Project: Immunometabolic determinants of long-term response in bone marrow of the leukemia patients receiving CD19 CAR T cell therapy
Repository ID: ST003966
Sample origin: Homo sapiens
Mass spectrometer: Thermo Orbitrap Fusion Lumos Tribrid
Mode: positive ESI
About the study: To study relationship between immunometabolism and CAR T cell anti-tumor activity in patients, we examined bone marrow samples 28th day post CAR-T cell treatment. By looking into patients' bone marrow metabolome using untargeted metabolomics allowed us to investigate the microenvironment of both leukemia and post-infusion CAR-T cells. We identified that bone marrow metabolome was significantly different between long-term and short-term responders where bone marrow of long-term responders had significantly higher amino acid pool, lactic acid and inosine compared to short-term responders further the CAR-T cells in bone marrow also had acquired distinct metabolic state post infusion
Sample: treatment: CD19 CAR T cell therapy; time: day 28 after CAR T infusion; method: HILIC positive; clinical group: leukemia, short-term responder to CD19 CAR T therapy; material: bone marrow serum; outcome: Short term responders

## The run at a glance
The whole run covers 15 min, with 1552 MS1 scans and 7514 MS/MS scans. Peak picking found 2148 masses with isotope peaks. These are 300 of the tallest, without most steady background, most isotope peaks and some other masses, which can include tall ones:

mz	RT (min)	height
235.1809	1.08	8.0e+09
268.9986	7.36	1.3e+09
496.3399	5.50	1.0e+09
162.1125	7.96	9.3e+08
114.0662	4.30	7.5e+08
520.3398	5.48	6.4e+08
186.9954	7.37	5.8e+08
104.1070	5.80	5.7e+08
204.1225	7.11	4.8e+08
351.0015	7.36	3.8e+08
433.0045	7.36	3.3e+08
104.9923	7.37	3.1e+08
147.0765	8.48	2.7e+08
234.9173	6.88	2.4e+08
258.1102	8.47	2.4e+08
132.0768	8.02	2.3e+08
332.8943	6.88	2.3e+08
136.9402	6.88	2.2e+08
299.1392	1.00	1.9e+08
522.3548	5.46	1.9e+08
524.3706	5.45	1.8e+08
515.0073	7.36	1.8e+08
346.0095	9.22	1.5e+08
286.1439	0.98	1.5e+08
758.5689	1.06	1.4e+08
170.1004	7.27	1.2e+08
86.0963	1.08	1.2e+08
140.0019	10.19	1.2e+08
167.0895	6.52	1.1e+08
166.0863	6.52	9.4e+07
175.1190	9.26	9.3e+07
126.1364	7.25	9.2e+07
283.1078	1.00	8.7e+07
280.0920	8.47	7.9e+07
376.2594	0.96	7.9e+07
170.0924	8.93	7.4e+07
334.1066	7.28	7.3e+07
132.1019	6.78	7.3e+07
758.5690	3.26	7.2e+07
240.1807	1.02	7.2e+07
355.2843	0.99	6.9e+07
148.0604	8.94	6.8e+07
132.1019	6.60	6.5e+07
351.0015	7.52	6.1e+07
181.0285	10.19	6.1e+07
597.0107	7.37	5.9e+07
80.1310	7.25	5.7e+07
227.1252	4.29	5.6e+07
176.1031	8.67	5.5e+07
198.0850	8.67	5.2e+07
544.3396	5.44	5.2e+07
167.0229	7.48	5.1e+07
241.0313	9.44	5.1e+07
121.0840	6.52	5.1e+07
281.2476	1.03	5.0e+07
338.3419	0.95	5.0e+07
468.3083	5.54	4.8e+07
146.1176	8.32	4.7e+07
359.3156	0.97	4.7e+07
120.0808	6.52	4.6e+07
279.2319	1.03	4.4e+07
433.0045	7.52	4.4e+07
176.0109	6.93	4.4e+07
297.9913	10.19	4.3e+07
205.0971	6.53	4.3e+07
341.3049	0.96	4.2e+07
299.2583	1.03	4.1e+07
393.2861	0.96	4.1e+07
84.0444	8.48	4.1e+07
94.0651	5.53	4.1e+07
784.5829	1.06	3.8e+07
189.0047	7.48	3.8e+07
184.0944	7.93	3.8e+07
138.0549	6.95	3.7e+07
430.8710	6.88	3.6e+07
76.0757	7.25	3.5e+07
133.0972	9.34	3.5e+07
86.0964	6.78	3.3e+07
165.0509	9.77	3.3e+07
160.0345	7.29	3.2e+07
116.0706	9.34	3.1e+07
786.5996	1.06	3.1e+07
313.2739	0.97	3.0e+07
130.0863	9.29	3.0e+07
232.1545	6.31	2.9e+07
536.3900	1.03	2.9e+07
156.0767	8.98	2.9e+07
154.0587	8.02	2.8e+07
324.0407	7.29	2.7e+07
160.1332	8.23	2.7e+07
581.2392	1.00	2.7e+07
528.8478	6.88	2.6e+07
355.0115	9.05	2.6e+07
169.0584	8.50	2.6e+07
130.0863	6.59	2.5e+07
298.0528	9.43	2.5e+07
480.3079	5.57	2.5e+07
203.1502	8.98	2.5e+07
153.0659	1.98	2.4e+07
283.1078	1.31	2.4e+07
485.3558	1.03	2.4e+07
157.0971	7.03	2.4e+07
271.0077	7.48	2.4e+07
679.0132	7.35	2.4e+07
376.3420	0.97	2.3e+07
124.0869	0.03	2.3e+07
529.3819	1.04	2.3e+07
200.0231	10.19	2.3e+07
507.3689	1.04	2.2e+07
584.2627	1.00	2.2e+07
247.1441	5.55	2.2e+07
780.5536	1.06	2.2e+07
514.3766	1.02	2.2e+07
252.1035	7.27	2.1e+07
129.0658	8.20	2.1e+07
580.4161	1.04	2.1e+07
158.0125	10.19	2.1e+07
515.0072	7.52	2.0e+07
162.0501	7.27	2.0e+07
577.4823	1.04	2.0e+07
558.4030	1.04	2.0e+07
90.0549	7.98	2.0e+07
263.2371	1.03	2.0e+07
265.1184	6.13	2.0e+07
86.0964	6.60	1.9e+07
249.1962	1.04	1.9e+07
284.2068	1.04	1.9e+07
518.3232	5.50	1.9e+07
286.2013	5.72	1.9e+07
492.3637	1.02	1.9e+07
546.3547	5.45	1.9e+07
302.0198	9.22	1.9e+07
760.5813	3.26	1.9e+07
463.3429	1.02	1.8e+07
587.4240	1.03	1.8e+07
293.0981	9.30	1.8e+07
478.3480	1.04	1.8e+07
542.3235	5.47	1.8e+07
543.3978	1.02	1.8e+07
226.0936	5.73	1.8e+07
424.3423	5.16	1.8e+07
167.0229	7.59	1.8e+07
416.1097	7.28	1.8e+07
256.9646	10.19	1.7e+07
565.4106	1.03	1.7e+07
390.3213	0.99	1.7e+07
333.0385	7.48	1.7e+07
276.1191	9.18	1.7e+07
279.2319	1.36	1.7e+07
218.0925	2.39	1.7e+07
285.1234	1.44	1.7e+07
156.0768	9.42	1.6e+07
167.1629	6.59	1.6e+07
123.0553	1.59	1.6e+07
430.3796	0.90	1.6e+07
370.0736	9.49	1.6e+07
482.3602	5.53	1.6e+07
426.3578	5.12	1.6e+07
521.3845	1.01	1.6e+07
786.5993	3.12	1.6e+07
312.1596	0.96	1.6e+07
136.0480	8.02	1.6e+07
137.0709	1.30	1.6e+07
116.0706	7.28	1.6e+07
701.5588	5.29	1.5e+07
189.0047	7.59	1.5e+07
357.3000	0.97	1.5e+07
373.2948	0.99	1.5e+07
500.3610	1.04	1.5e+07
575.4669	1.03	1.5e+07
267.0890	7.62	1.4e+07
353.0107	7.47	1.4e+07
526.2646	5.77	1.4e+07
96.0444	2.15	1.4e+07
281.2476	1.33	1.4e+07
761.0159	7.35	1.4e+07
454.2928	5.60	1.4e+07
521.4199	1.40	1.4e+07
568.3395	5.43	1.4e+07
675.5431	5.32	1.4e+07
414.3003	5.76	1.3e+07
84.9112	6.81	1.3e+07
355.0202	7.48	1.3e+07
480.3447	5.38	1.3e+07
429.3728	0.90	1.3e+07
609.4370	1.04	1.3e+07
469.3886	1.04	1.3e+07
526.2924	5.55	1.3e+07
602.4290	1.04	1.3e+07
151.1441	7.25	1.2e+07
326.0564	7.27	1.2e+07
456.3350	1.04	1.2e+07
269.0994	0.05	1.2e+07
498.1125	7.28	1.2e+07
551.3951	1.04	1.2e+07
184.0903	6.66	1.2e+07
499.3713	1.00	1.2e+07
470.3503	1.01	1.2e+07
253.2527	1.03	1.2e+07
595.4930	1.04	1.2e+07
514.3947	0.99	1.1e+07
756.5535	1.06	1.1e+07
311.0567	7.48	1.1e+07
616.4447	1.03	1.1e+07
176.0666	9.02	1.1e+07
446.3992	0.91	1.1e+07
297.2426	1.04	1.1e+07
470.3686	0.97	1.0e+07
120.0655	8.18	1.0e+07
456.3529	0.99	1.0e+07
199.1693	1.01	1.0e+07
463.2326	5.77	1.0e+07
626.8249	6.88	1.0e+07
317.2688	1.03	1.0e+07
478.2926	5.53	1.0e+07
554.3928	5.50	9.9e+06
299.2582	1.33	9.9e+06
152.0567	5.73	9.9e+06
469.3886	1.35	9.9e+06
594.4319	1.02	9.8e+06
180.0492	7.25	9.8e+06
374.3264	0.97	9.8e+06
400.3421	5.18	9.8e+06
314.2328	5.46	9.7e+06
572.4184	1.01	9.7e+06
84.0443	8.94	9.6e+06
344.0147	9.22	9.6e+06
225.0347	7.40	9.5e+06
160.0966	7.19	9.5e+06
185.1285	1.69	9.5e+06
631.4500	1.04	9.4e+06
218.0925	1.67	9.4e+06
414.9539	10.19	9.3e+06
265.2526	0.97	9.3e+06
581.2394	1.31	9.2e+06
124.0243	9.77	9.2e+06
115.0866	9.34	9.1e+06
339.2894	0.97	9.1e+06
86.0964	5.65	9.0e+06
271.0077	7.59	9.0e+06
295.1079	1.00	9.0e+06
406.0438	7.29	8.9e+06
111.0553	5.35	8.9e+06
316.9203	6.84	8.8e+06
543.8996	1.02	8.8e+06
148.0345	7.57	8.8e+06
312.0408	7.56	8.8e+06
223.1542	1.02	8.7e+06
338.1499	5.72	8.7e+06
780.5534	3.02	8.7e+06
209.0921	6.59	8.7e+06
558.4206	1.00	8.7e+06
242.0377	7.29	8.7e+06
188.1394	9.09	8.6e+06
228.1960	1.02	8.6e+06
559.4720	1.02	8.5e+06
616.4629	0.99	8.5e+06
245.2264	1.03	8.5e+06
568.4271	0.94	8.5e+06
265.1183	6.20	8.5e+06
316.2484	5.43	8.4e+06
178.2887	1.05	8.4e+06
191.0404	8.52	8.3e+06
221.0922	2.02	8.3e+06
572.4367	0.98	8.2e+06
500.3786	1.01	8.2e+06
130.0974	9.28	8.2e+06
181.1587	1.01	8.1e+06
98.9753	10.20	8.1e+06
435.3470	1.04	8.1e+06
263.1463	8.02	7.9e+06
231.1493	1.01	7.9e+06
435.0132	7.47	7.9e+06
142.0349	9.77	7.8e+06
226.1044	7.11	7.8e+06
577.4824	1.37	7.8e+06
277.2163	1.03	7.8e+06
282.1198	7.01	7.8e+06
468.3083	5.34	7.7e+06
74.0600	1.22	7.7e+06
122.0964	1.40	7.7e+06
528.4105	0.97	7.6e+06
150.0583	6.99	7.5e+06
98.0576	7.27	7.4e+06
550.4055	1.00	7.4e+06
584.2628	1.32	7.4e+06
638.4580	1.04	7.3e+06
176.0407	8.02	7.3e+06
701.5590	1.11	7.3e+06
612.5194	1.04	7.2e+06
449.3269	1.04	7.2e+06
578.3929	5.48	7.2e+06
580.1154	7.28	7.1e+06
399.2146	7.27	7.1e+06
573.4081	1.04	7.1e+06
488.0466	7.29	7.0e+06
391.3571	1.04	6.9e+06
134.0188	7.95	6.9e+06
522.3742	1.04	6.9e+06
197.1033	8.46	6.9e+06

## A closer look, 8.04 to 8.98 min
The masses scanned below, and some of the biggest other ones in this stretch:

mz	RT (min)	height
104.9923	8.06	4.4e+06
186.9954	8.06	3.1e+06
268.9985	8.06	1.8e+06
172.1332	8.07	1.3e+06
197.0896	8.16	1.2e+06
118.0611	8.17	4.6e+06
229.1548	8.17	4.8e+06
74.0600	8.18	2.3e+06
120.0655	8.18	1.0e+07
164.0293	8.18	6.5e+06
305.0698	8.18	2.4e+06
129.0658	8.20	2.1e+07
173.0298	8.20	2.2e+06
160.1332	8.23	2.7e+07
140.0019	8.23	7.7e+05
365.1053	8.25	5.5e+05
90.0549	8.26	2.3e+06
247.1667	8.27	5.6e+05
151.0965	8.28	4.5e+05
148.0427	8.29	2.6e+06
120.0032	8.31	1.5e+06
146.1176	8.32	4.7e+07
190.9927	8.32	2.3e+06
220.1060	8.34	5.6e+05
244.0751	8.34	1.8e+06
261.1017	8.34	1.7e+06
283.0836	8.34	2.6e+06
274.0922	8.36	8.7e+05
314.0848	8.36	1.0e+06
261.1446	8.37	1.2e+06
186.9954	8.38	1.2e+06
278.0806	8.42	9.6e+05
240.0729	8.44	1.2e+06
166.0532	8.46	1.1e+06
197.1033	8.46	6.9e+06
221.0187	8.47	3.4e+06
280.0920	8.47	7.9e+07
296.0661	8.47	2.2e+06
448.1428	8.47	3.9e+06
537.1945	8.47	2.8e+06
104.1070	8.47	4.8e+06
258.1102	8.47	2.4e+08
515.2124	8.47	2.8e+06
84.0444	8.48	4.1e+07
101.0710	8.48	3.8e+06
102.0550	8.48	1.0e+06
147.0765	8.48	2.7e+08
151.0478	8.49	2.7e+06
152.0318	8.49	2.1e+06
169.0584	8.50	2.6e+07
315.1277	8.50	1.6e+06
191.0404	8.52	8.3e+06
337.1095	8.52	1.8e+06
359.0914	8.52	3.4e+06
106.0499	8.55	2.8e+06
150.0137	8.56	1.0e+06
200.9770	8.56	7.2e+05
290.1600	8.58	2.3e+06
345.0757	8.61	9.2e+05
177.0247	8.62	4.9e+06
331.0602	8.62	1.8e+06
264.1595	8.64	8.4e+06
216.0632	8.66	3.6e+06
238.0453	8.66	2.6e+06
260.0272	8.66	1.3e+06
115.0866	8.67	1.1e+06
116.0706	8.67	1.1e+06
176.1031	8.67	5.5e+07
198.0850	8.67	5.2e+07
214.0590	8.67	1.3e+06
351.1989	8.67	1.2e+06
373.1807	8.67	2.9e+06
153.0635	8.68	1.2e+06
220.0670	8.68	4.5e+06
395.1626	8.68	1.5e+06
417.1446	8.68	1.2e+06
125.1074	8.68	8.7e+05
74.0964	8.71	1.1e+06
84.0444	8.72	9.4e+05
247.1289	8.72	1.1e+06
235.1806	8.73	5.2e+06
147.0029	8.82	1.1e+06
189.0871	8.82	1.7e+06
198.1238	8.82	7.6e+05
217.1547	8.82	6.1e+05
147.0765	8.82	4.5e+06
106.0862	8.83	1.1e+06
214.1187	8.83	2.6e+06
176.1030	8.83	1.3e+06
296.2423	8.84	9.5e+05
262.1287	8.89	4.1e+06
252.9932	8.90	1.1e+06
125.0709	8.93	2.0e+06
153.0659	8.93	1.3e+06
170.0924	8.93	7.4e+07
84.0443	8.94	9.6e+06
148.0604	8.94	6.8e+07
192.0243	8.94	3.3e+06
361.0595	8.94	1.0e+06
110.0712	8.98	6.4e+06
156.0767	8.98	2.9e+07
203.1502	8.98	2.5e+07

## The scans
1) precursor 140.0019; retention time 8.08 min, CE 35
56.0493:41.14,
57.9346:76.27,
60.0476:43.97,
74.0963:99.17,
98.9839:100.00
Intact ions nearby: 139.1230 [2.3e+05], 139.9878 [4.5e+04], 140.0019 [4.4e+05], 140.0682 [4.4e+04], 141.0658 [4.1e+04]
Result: Likely inorganic or metal-containing ion. This scan alone may not settle the call.

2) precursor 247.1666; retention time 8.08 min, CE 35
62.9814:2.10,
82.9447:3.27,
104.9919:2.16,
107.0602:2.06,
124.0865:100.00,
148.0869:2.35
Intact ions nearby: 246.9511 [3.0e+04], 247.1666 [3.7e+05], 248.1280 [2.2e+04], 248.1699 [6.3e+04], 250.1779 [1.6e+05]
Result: Tentative composition C12H19N6+.

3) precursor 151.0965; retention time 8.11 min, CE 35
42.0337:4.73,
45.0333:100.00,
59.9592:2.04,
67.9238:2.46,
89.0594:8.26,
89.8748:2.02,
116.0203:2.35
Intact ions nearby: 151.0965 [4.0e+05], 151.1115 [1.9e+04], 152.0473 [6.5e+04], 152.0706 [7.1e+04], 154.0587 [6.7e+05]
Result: Peaks explained: 89.0594 C4H9O2+, 45.0333 C2H5O+. [M+H]+ of C6H14O4, probably Triethylene glycol, OCCOCCOCCO. Likely class: Organooxygen compounds.
Chance of each structure for C6H14O4 [M+H]+:
- Triethylene glycol, OCCOCCOCCO: 0.77
- something else: 0.23

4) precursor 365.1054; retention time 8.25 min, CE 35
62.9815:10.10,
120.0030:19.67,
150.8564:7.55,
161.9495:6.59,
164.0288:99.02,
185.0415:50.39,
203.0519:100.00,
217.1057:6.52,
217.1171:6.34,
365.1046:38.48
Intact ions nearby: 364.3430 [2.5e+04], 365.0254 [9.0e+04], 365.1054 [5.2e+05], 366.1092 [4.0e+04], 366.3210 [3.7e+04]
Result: Peaks explained: 217.1057 C10H17O5+, 203.0519 C6H12NaO6+, 185.0415 C6H10NaO5+. Tentative composition C12H22NaO11+.

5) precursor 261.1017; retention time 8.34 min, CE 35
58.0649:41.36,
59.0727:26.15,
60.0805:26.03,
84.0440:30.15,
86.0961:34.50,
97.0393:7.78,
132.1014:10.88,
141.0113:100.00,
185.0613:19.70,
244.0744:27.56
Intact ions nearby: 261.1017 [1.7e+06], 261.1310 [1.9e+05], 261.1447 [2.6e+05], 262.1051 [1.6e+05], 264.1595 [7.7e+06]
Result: Composition C9H17N4O3S+; not identified further. This ion alone may not settle the call.

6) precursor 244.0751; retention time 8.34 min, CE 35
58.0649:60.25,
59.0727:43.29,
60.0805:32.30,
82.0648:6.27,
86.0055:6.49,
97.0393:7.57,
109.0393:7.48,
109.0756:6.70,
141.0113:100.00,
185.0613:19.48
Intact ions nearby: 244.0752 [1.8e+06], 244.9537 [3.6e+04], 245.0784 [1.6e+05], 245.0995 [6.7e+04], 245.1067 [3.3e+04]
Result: Elutes with scan 5, and the two masses fit one molecule, C9H16N4O3S, as [M+H]+ there and [M+H-NH3]+ here. So this ion is probably C9H14N3O3S+.

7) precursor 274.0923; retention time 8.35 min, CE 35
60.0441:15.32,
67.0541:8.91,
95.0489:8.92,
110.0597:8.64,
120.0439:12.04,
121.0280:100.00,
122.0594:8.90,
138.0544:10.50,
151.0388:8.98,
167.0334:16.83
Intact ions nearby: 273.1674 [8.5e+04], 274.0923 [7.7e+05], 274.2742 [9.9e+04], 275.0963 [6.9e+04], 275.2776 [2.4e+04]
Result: Composition C11H16NO7+; not identified further.

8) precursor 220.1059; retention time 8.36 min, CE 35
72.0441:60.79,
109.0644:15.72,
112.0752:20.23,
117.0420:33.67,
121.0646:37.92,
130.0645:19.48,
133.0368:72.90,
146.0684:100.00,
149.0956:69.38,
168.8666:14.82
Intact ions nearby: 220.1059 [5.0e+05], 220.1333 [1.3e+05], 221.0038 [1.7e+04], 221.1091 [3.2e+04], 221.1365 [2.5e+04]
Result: Fragments with one fitting formula: 149.0956 C10H13O+, 130.0645 C9H8N+, 121.0646 C8H9O+, 112.0752 C6H10NO+, 72.0441 C3H6NO+. Often a marker: 130.0645 (indole methylene); isomers are possible.

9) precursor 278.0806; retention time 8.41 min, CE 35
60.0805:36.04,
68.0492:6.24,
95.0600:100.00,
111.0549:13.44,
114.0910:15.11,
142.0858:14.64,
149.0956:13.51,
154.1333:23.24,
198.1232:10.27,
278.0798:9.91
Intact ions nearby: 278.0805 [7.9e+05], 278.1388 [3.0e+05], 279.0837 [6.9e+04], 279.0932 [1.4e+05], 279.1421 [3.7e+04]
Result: Ion C9H16N3O5S+, likely [M]+ of C9H16N3O5S; structure open. Likely class: Carboxylic acids and derivatives.
Chance of each structure:
- C[N+](C)(C)C(Cc1cnc(S(=O)(=O)O)[nH]1)C(=O)[O-] as [M]+: 0.15
- C[N+](C)(C)C(Cc1cn(S(=O)(=O)O)cn1)C(=O)O as [M]+ (in silico): 0.09
- something else: 0.76

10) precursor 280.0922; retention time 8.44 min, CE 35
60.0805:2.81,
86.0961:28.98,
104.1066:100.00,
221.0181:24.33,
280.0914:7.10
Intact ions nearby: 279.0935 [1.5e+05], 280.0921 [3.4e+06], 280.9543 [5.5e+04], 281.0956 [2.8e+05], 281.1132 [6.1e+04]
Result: Fragments: 221.0181 C5H11NaO6P+, 104.1066 C5H14NO+, 86.0961 C5H12N+, 60.0805 C3H10N+. [M+Na]+, C8H20NO6P, C[N+](C)(C)CCOP(=O)([O-])OCC(O)CO, Glycero-3-phosphocholine [level 2]. Class: Glycerophospholipids.

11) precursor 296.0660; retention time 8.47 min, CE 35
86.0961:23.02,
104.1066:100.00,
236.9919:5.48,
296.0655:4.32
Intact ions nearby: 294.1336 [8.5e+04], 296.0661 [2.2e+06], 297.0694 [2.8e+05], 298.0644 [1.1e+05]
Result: Appears at about the same time as scan 10, and the two masses fit one molecule, C8H20NO6P, as [M+Na]+ there and [M+K]+ here. Assigned product ions: 236.9919 C5H11KO6P+, 104.1066 C5H14NO+, 86.0961 C5H12N+. Glycero-3-phosphocholine, C[N+](C)(C)CCOP(=O)([O-])OCC(O)CO; C8H20NO6P, [M+K]+. No standard was run. Likely class: Glycerophospholipids.
Chance of each structure for C8H20NO6P [M+K]+:
- Glycero-3-phosphocholine, C[N+](C)(C)CCOP(=O)([O-])OCC(O)CO: 0.95
- something else: 0.05

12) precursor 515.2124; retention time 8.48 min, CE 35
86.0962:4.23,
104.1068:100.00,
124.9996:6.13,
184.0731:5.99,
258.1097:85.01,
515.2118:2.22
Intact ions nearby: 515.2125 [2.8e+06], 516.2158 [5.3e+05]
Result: Appears at about the same time as scan 10, and the two masses fit one molecule, C8H20NO6P, as [M+Na]+ there and [2M+H]+ here. The ion is then C16H41N2O12P2+.

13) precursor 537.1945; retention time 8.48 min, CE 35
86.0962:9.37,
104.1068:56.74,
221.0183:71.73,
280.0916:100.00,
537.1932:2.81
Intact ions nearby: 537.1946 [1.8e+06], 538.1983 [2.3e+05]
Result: Appears at about the same time as scan 10, and the two masses fit one molecule, C8H20NO6P, as [M+Na]+ there and [2M+Na]+ here. That would make the ion C16H40N2NaO12P2+.

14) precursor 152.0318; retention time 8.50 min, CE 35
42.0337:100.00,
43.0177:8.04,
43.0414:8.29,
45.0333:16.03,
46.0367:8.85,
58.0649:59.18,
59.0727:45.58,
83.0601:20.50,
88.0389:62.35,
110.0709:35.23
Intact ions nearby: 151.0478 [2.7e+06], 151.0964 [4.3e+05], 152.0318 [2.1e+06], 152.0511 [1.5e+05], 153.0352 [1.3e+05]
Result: Composition C5H7NNaO3+; not identified further. This ion alone may not settle the call.

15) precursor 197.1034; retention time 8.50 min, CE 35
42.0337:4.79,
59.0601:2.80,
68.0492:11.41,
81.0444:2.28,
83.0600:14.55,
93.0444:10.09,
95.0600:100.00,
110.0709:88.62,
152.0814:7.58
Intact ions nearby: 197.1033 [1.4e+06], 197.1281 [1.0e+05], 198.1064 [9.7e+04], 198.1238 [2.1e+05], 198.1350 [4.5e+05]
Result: Ion C8H13N4O2+, likely [M+H]+ of C8H12N4O2; structure open. Likely class: Carboxylic acids and derivatives.
Chance of each structure for C8H12N4O2 [M+H]+:
- 2-acetamido-3-(1H-imidazol-5-yl)propanamide, CC(=O)NC(Cc1cnc[nH]1)C(N)=O: 0.43
- N-acetyl-2-amino-3-(1H-imidazol-5-yl)propanamide, CC(=O)NC(=O)C(N)Cc1cnc[nH]1: 0.32
- something else: 0.25

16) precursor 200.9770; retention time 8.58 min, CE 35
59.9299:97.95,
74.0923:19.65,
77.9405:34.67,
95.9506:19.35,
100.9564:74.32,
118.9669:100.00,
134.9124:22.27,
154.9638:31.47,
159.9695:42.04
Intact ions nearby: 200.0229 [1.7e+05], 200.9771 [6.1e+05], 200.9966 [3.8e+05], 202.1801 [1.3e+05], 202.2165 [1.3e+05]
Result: Likely inorganic or metal-containing ion.

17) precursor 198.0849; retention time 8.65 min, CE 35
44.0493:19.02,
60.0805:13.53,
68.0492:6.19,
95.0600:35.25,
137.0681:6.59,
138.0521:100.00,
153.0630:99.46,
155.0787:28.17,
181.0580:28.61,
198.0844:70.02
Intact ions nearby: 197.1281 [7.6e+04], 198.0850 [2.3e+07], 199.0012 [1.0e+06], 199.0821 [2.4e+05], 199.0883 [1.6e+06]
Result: Assigned ions: 181.0580 C6H10N2NaO3+, 153.0630 C5H10N2NaO2+, 138.0521 C5H9NNaO2+. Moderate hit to Citrulline, NC(=O)NCCCC(N)C(=O)O; C6H13N3O3 as [M+Na]+. The formula is firmer than the structure. (Organic acids and derivatives > Carboxylic acids and derivatives)

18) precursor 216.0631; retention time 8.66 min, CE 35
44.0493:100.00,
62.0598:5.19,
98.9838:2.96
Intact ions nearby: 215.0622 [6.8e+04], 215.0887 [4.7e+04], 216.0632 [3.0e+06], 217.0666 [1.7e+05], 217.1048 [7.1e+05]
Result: [M+H]+ of C5H14NO6P, probably glycerol-3-phosphoethanolamine, NCCOP(=O)(O)OCC(O)CO.
Chance of each structure for C5H14NO6P [M+H]+:
- glycerol-3-phosphoethanolamine, NCCOP(=O)(O)OCC(O)CO: 0.77
- something else: 0.23

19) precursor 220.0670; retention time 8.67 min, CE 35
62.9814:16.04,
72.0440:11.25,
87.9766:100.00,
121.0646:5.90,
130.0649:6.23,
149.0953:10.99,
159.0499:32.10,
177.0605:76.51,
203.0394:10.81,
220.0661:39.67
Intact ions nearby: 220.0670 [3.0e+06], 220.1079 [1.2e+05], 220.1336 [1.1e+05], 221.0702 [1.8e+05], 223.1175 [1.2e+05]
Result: Comes out with scan 17, and together they fit one molecule, C6H13N3O3, as [M+Na]+ there and [M+2Na-H]+ here. Going by this scan only: Losses from the precursor: NH3 to 203.0394, HNCO to 177.0605. Fragments with one fitting formula: 72.0440 C3H6NO+.

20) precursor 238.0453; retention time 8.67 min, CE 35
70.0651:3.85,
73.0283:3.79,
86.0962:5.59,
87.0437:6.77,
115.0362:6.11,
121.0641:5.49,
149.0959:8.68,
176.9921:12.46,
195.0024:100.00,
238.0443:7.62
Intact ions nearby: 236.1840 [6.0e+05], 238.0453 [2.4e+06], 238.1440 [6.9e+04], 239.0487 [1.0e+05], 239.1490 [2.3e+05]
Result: Appears at about the same time as scan 18, and together they fit one molecule, C5H14NO6P, as [M+H]+ there and [M+Na]+ here. [M+Na]+ of C5H14NO6P, probably glycerol-3-phosphoethanolamine, NCCOP(=O)(O)OCC(O)CO. Likely class: Glycerophospholipids.
Chance of each structure for C5H14NO6P [M+Na]+:
- glycerol-3-phosphoethanolamine, NCCOP(=O)(O)OCC(O)CO: 0.78
- something else: 0.22

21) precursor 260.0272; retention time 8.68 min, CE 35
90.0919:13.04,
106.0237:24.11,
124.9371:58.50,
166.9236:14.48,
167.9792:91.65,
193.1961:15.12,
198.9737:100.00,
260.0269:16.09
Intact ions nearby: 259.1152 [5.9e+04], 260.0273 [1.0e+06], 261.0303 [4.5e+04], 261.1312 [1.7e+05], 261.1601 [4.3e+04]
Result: Elutes with scan 18, and together they fit one molecule, C5H14NO6P, as [M+H]+ there and [M+2Na-H]+ here. Without that clue: Likely inorganic or metal-containing ion.

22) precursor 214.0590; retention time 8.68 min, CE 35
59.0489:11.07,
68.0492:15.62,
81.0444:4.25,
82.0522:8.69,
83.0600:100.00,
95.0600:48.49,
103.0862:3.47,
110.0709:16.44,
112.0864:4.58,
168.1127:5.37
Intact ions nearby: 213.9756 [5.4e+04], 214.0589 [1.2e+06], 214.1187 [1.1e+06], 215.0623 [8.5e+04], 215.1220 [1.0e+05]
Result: Appears at about the same time as scan 17, and together they fit one molecule, C6H13N3O3, as [M+Na]+ there and [M+K]+ here. [M+K]+ of C6H13N3O3, probably Citrulline, NC(=O)NCCCC(N)C(=O)O. Likely class: Carboxylic acids and derivatives. This ion alone may not settle the call.

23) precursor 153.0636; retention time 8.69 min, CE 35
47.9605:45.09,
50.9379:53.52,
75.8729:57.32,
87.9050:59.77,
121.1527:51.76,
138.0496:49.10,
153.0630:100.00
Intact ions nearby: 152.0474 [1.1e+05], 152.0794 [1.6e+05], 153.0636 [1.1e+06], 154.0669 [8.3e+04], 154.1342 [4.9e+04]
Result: Appears at about the same time as scan 17, whose fragments include this mass, so it may be a piece broken off in the ion source. Without that clue: Composition C5H10N2NaO2+; not identified further. Possibly formed in the source. Some main peaks are unassigned, so the spectrum may be mixed.

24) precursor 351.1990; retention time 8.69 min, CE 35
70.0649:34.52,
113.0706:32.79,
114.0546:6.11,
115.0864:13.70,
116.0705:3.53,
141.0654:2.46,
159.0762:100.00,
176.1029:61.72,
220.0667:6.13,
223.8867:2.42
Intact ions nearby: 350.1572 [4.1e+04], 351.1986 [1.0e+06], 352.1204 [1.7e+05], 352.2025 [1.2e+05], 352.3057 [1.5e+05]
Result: Appears at about the same time as scan 22, and together they fit one molecule, C6H13N3O3, as [M+K]+ there and [2M+H]+ here. That would make the ion C12H27N6O6+.

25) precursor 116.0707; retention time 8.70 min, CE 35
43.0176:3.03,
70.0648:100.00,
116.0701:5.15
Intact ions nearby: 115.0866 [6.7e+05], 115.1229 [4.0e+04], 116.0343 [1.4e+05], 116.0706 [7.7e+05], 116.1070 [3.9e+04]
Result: Ion C5H10NO2+, likely [M+H]+ of C5H9NO2; structure open. Likely class: Carboxylic acids and derivatives.
Chance of each structure for C5H9NO2 [M+H]+:
- Proline, O=C(O)C1CCCN1: 0.32
- something else: 0.68

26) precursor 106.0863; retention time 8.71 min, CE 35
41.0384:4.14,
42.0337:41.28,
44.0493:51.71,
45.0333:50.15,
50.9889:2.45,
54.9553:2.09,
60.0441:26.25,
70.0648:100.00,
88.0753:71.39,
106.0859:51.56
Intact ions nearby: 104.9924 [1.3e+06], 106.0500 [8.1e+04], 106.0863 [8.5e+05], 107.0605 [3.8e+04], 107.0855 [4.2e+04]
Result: Neutral losses: H2O (water) to 88.0753, H4O2 (two waters) to 70.0648. [M+H]+, C4H11NO2, OCCNCCO, Diethanolamine [level 2]. (Organic nitrogen compounds > Organonitrogen compounds)

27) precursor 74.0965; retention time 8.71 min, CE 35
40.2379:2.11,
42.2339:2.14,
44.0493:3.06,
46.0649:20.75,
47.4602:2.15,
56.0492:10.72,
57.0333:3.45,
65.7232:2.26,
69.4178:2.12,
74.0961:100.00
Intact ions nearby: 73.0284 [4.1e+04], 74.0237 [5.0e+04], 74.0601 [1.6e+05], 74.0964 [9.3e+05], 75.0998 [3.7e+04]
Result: Peaks explained: 46.0649 C2H8N+, 44.0493 C2H6N+. Composition C4H12N+; not identified further.

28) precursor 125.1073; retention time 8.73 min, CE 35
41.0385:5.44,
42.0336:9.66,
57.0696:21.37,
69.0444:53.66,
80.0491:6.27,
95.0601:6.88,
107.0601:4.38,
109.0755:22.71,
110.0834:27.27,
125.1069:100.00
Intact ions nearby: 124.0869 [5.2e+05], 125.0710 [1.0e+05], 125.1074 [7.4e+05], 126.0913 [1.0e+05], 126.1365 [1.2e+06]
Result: Composition C7H13N2+; not identified further. Likely class: Azoles.

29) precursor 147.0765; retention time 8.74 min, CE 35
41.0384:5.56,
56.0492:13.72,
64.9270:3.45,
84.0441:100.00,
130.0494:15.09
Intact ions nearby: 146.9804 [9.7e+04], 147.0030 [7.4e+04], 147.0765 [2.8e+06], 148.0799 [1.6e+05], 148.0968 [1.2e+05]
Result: [M+H]+ of Glutamine (C5H10N2O3); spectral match. N=C(O)CCC(N)C(=O)O. (Organic acids and derivatives / Carboxylic acids and derivatives)

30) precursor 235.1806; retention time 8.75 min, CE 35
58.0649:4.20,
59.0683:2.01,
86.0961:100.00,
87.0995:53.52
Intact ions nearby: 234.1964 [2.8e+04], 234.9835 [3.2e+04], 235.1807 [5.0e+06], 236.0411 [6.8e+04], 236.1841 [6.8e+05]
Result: Ion C14H23N2O+, likely [M+H]+ of C14H22N2O; structure open. Likely class: Benzene and substituted derivatives.

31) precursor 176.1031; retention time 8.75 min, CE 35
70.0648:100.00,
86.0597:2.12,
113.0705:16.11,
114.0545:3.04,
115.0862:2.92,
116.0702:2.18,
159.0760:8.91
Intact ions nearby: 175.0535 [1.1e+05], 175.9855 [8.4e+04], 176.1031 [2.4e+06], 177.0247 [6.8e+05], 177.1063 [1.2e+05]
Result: Appears at about the same time as scan 22, and the two masses fit one molecule, C6H13N3O3, as [M+K]+ there and [M+H]+ here. The precursor loses H3N (ammonia) to 159.0760. C6H13N3O3, seen as [M+H]+. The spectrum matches Citrulline, NC(=O)NCCCC(N)C(=O)O (MSI level 2). Class: Organic acids and derivatives > Carboxylic acids and derivatives.

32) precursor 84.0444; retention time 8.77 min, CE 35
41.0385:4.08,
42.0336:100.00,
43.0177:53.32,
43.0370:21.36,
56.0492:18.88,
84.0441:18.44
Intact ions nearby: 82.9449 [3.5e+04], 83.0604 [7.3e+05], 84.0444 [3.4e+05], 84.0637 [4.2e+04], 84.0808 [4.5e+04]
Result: Fragments: 56.0492 C3H6N+, 43.0177 C2H3O+, 42.0336 C2H4N+, 41.0385 C3H5+. Composition C4H6NO+; not identified further.

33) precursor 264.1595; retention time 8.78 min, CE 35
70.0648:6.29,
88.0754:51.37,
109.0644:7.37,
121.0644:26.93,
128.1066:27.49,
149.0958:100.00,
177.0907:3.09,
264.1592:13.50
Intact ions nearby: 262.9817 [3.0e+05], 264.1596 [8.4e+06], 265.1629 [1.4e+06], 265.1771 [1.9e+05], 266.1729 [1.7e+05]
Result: Ion C15H22NO3+, likely [M+H]+ of C15H21NO3; structure open. Likely class: Organooxygen compounds.
Chance of each structure for C15H21NO3 [M+H]+:
- 1-(4-methoxyphenyl)-2-methyl-2-morpholin-4-ylpropan-1-one, COc1ccc(C(=O)C(C)(C)N2CCOCC2)cc1: 0.49
- 1-(3-methoxyphenyl)-2-methyl-2-morpholin-4-ylpropan-1-one, COc1cccc(C(=O)C(C)(C)N2CCOCC2)c1: 0.26
- something else: 0.25

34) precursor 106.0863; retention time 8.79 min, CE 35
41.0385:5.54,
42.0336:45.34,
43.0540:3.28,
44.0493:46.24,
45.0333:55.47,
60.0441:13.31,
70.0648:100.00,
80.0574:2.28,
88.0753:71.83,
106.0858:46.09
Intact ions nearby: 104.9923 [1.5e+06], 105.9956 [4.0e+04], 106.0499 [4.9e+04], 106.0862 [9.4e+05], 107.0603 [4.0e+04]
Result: Putatively Diethanolamine (C4H11NO2, [M+H]+): OCCNCCO. (Organonitrogen compounds)

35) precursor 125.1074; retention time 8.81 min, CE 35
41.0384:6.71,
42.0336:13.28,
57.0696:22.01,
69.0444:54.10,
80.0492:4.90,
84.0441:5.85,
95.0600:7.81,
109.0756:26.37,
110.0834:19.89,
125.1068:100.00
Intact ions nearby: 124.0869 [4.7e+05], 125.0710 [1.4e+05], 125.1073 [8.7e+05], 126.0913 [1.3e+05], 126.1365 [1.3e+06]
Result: Composition C7H13N2+; not identified further. Likely class: Azoles.

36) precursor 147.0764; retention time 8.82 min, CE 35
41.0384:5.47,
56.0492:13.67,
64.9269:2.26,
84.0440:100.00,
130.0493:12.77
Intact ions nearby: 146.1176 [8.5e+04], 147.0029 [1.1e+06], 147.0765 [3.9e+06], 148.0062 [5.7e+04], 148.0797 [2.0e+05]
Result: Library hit: Glutamine; C5H10N2O3; [M+H]+; N=C(O)CCC(N)C(=O)O. (Carboxylic acids and derivatives)

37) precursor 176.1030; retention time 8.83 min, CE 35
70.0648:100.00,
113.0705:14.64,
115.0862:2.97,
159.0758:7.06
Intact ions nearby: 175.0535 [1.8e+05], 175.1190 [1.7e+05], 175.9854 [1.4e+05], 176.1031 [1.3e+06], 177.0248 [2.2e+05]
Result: [M+H]+, C6H13N3O3, NC(=O)NCCCC(N)C(=O)O, Citrulline [level 2]. Compound class: Organic acids and derivatives / Carboxylic acids and derivatives.

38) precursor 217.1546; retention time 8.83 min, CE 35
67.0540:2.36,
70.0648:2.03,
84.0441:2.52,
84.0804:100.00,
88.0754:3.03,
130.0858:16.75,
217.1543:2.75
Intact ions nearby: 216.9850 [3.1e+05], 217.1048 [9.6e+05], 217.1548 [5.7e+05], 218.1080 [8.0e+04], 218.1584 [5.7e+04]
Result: Assigned product ions: 130.0858 C6H12NO2+, 84.0804 C5H10N+. Ion C10H21N2O3+, likely [M+H]+ of C10H20N2O3; structure open. Likely class: Carboxylic acids and derivatives.
Chance of each structure for C10H20N2O3 [M+H]+:
- 2-amino-6-morpholin-4-ylhexanoic acid, NC(CCCCN1CCOCC1)C(=O)O: 0.06
- NC(CCCCNCCCC=O)C(=O)O (in silico): 0.04
- something else: 0.90

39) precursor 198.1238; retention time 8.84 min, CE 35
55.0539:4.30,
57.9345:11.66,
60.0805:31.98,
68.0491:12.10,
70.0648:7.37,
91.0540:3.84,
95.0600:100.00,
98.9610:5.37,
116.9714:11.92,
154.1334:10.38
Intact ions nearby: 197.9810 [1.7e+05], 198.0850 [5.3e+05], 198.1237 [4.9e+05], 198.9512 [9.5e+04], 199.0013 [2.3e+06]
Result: Assigned product ions: 95.0600 C5H7N2+, 68.0491 C4H6N+, 60.0805 C3H10N+. [M+H]+ of C9H15N3O2, probably Hercynine, C[N+](C)(C)C(Cc1cnc[nH]1)C(=O)[O-]. Likely class: Carboxylic acids and derivatives. The spectrum may be mixed.
Chance of each structure for C9H15N3O2 [M+H]+:
- Hercynine, C[N+](C)(C)C(Cc1cnc[nH]1)C(=O)[O-]: 0.76
- something else: 0.24

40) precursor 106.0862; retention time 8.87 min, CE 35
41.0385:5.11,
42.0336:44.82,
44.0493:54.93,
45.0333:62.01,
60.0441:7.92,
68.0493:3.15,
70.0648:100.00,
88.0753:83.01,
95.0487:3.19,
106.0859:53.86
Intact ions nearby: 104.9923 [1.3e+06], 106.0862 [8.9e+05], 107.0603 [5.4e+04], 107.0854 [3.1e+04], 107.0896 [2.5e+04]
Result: [M+H]+, C4H11NO2, OCCNCCO, Diethanolamine [level 2]. Belongs to Organonitrogen compounds.

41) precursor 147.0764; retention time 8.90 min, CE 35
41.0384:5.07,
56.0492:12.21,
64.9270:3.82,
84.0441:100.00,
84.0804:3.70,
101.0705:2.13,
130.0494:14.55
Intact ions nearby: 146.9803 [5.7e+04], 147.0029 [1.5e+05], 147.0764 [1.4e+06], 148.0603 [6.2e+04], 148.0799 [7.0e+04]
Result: Losses: H3N (ammonia) to 130.0494. Glutamine, C5H10N2O3, [M+H]+, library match (level 2). SMILES N=C(O)CCC(N)C(=O)O. Belongs to Carboxylic acids and derivatives.

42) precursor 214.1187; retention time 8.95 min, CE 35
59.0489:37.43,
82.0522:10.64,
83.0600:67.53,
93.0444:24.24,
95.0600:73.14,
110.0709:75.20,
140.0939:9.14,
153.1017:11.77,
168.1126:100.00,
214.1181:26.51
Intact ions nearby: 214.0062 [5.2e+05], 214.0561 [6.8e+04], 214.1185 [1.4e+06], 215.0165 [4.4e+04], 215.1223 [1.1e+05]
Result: Tentatively 2-(2-hydroxypropylamino)-3-(1H-imidazol-5-yl)propanoic acid, CC(O)CNC(Cc1cnc[nH]1)C(=O)O or a related isomer (C9H15N3O3, [M+H]+). Likely class: Carboxylic acids and derivatives.

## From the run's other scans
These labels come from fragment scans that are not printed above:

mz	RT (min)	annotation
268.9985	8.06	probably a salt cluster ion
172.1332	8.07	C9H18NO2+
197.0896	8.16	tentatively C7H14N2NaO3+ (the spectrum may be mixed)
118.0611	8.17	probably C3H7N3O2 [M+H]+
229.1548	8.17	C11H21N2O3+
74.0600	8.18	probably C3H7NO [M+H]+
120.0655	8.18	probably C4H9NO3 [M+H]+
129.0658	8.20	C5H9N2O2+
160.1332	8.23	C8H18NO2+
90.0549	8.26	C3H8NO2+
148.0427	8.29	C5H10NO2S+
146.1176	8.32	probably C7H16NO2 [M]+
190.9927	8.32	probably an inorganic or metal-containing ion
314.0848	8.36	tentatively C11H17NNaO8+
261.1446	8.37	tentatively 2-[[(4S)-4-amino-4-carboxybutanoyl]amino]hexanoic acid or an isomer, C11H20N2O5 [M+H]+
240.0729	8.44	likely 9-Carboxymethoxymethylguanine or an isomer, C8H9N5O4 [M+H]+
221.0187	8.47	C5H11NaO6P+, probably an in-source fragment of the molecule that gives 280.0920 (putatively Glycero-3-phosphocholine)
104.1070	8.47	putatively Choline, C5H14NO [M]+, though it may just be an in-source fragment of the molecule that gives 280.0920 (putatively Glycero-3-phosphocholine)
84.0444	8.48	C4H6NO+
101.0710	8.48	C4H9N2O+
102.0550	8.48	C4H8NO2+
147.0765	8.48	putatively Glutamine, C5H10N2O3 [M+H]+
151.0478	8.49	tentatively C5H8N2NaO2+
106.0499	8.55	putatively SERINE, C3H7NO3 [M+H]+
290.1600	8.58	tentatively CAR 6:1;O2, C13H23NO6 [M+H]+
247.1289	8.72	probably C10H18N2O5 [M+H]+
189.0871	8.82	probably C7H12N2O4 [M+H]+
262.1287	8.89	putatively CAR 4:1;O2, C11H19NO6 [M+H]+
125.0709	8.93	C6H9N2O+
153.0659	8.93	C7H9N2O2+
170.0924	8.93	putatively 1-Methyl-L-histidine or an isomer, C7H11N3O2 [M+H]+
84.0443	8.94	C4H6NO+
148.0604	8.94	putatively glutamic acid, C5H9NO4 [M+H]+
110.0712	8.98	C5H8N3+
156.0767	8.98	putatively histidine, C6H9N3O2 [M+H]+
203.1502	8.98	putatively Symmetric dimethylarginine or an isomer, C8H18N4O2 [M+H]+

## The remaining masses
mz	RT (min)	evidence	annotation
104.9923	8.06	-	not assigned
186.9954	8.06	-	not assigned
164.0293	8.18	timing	probably [M+2Na-H]+ of the molecule that gives 120.0655 (C4H9NO3)
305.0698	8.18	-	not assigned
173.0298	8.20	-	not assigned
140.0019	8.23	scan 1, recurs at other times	probably an inorganic or metal-containing ion (perhaps background, or a peak's tail)
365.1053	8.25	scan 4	tentatively C12H22NaO11+
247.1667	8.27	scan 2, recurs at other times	tentatively C12H19N6+ (perhaps background, or a peak's tail)
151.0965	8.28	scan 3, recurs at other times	likely Triethylene glycol, C6H14O4 [M+H]+, usually a lab contaminant (perhaps background, or a peak's tail)
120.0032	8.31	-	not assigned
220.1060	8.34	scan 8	not assigned
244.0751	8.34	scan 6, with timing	probably [M+H-NH3]+ of the molecule that gives 261.1017 (C9H16N4O3S)
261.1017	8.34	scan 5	probably C9H17N4O3S+, which with 283.0836 and 244.0751 fits [M+H]+ of C9H16N4O3S
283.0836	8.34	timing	probably [M+Na]+ of the molecule that gives 261.1017 (C9H16N4O3S)
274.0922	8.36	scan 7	C11H16NO7+
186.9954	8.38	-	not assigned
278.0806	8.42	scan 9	probably C9H16N3O5S [M]+
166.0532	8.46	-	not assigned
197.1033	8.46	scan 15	probably C8H12N4O2 [M+H]+
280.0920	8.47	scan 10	putatively Glycero-3-phosphocholine, C8H20NO6P [M+Na]+
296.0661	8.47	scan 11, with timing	probably [M+K]+ of the molecule that gives 280.0920 (putatively Glycero-3-phosphocholine)
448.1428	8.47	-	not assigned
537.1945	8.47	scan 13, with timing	probably [2M+Na]+ of the molecule that gives 280.0920 (putatively Glycero-3-phosphocholine)
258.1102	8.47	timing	probably [M+H]+ of the molecule that gives 280.0920 (putatively Glycero-3-phosphocholine)
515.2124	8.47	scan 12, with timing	probably [2M+H]+ of the molecule that gives 280.0920 (putatively Glycero-3-phosphocholine)
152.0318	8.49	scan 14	probably C5H7NNaO3+
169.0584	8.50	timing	probably [M+Na]+ of the molecule that gives 147.0765 (putatively Glutamine)
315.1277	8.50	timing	probably [2M+Na]+ of the molecule that gives 147.0765 (putatively Glutamine)
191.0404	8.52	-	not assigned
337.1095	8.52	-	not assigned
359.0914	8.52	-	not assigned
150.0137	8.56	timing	probably [M+2Na-H]+ of the molecule that gives 106.0499 (putatively SERINE)
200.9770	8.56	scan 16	probably an inorganic or metal-containing ion
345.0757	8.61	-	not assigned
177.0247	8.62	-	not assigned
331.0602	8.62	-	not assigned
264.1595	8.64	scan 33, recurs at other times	probably C15H21NO3 [M+H]+ (perhaps background, or a peak's tail)
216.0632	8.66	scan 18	likely glycerol-3-phosphoethanolamine, C5H14NO6P [M+H]+
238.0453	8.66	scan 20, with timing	probably [M+Na]+ of the molecule that gives 216.0632 (likely glycerol-3-phosphoethanolamine)
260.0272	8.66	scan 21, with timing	probably [M+2Na-H]+ of the molecule that gives 216.0632 (likely glycerol-3-phosphoethanolamine)
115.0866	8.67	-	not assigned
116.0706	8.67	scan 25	probably C5H9NO2 [M+H]+
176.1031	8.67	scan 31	putatively Citrulline, C6H13N3O3 [M+H]+
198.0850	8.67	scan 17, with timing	probably [M+Na]+ of the molecule that gives 176.1031 (putatively Citrulline)
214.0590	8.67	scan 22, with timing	probably [M+K]+ of the molecule that gives 176.1031 (putatively Citrulline)
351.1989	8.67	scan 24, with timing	probably [2M+H]+ of the molecule that gives 176.1031 (putatively Citrulline)
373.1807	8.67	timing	probably [2M+Na]+ of the molecule that gives 176.1031 (putatively Citrulline)
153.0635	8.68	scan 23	probably C5H10N2NaO2+ (the spectrum may be mixed)
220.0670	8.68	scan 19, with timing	probably [M+2Na-H]+ of the molecule that gives 176.1031 (putatively Citrulline)
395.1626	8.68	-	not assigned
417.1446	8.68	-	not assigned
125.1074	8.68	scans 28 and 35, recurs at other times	C7H13N2+ (perhaps background, or a peak's tail)
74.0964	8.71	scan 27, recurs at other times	probably C4H12N+ (perhaps background, or a peak's tail)
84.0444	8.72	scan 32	C4H6NO+
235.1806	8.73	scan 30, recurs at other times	probably C14H22N2O [M+H]+ (perhaps background, or a peak's tail)
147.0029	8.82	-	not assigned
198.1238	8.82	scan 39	likely Hercynine, C9H15N3O2 [M+H]+ (the spectrum may be mixed)
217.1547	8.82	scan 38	probably C10H20N2O3 [M+H]+
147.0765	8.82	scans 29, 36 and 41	putatively Glutamine, C5H10N2O3 [M+H]+
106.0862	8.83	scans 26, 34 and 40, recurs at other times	putatively Diethanolamine, C4H11NO2 [M+H]+, usually a lab contaminant (perhaps background, or a peak's tail)
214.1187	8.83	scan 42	tentatively 2-(2-hydroxypropylamino)-3-(1H-imidazol-5-yl)propanoic acid or an isomer, C9H15N3O3 [M+H]+
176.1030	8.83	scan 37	putatively Citrulline, C6H13N3O3 [M+H]+
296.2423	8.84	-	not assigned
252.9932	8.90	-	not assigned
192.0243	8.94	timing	probably [M+2Na-H]+ of the molecule that gives 148.0604 (putatively glutamic acid)
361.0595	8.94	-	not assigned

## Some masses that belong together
- At 8.18 min, 2 masses probably come from one molecule, C4H9NO3: 120.0655 [M+H]+ and 164.0293 [M+2Na-H]+.
- At 8.34 min, 3 masses probably come from one molecule, C9H16N4O3S: 261.1017 [M+H]+, 283.0836 [M+Na]+ and 244.0751 [M+H-NH3]+.
- At 8.47 min, 6 masses probably come from one molecule, putatively Glycero-3-phosphocholine (C8H20NO6P): 280.0920 [M+Na]+, 258.1102 [M+H]+, 296.0661 [M+K]+, 515.2124 [2M+H]+, 537.1945 [2M+Na]+ and 221.0187 fragment.
- At 8.48 min, 3 masses probably come from one molecule, putatively Glutamine (C5H10N2O3): 147.0765 [M+H]+, 169.0584 [M+Na]+ and 315.1277 [2M+Na]+.
- At 8.55 min, 2 masses probably come from one molecule, putatively SERINE (C3H7NO3): 106.0499 [M+H]+ and 150.0137 [M+2Na-H]+.
- At 8.66 min, 3 masses probably come from one molecule, likely glycerol-3-phosphoethanolamine (C5H14NO6P): 216.0632 [M+H]+, 238.0453 [M+Na]+ and 260.0272 [M+2Na-H]+.
- At 8.67 min, 6 masses probably come from one molecule, putatively Citrulline (C6H13N3O3): 176.1031 [M+H]+, 198.0850 [M+Na]+, 214.0590 [M+K]+, 220.0670 [M+2Na-H]+, 351.1989 [2M+H]+ and 373.1807 [2M+Na]+.
- At 8.94 min, 2 masses probably come from one molecule, putatively glutamic acid (C5H9NO4): 148.0604 [M+H]+ and 192.0243 [M+2Na-H]+.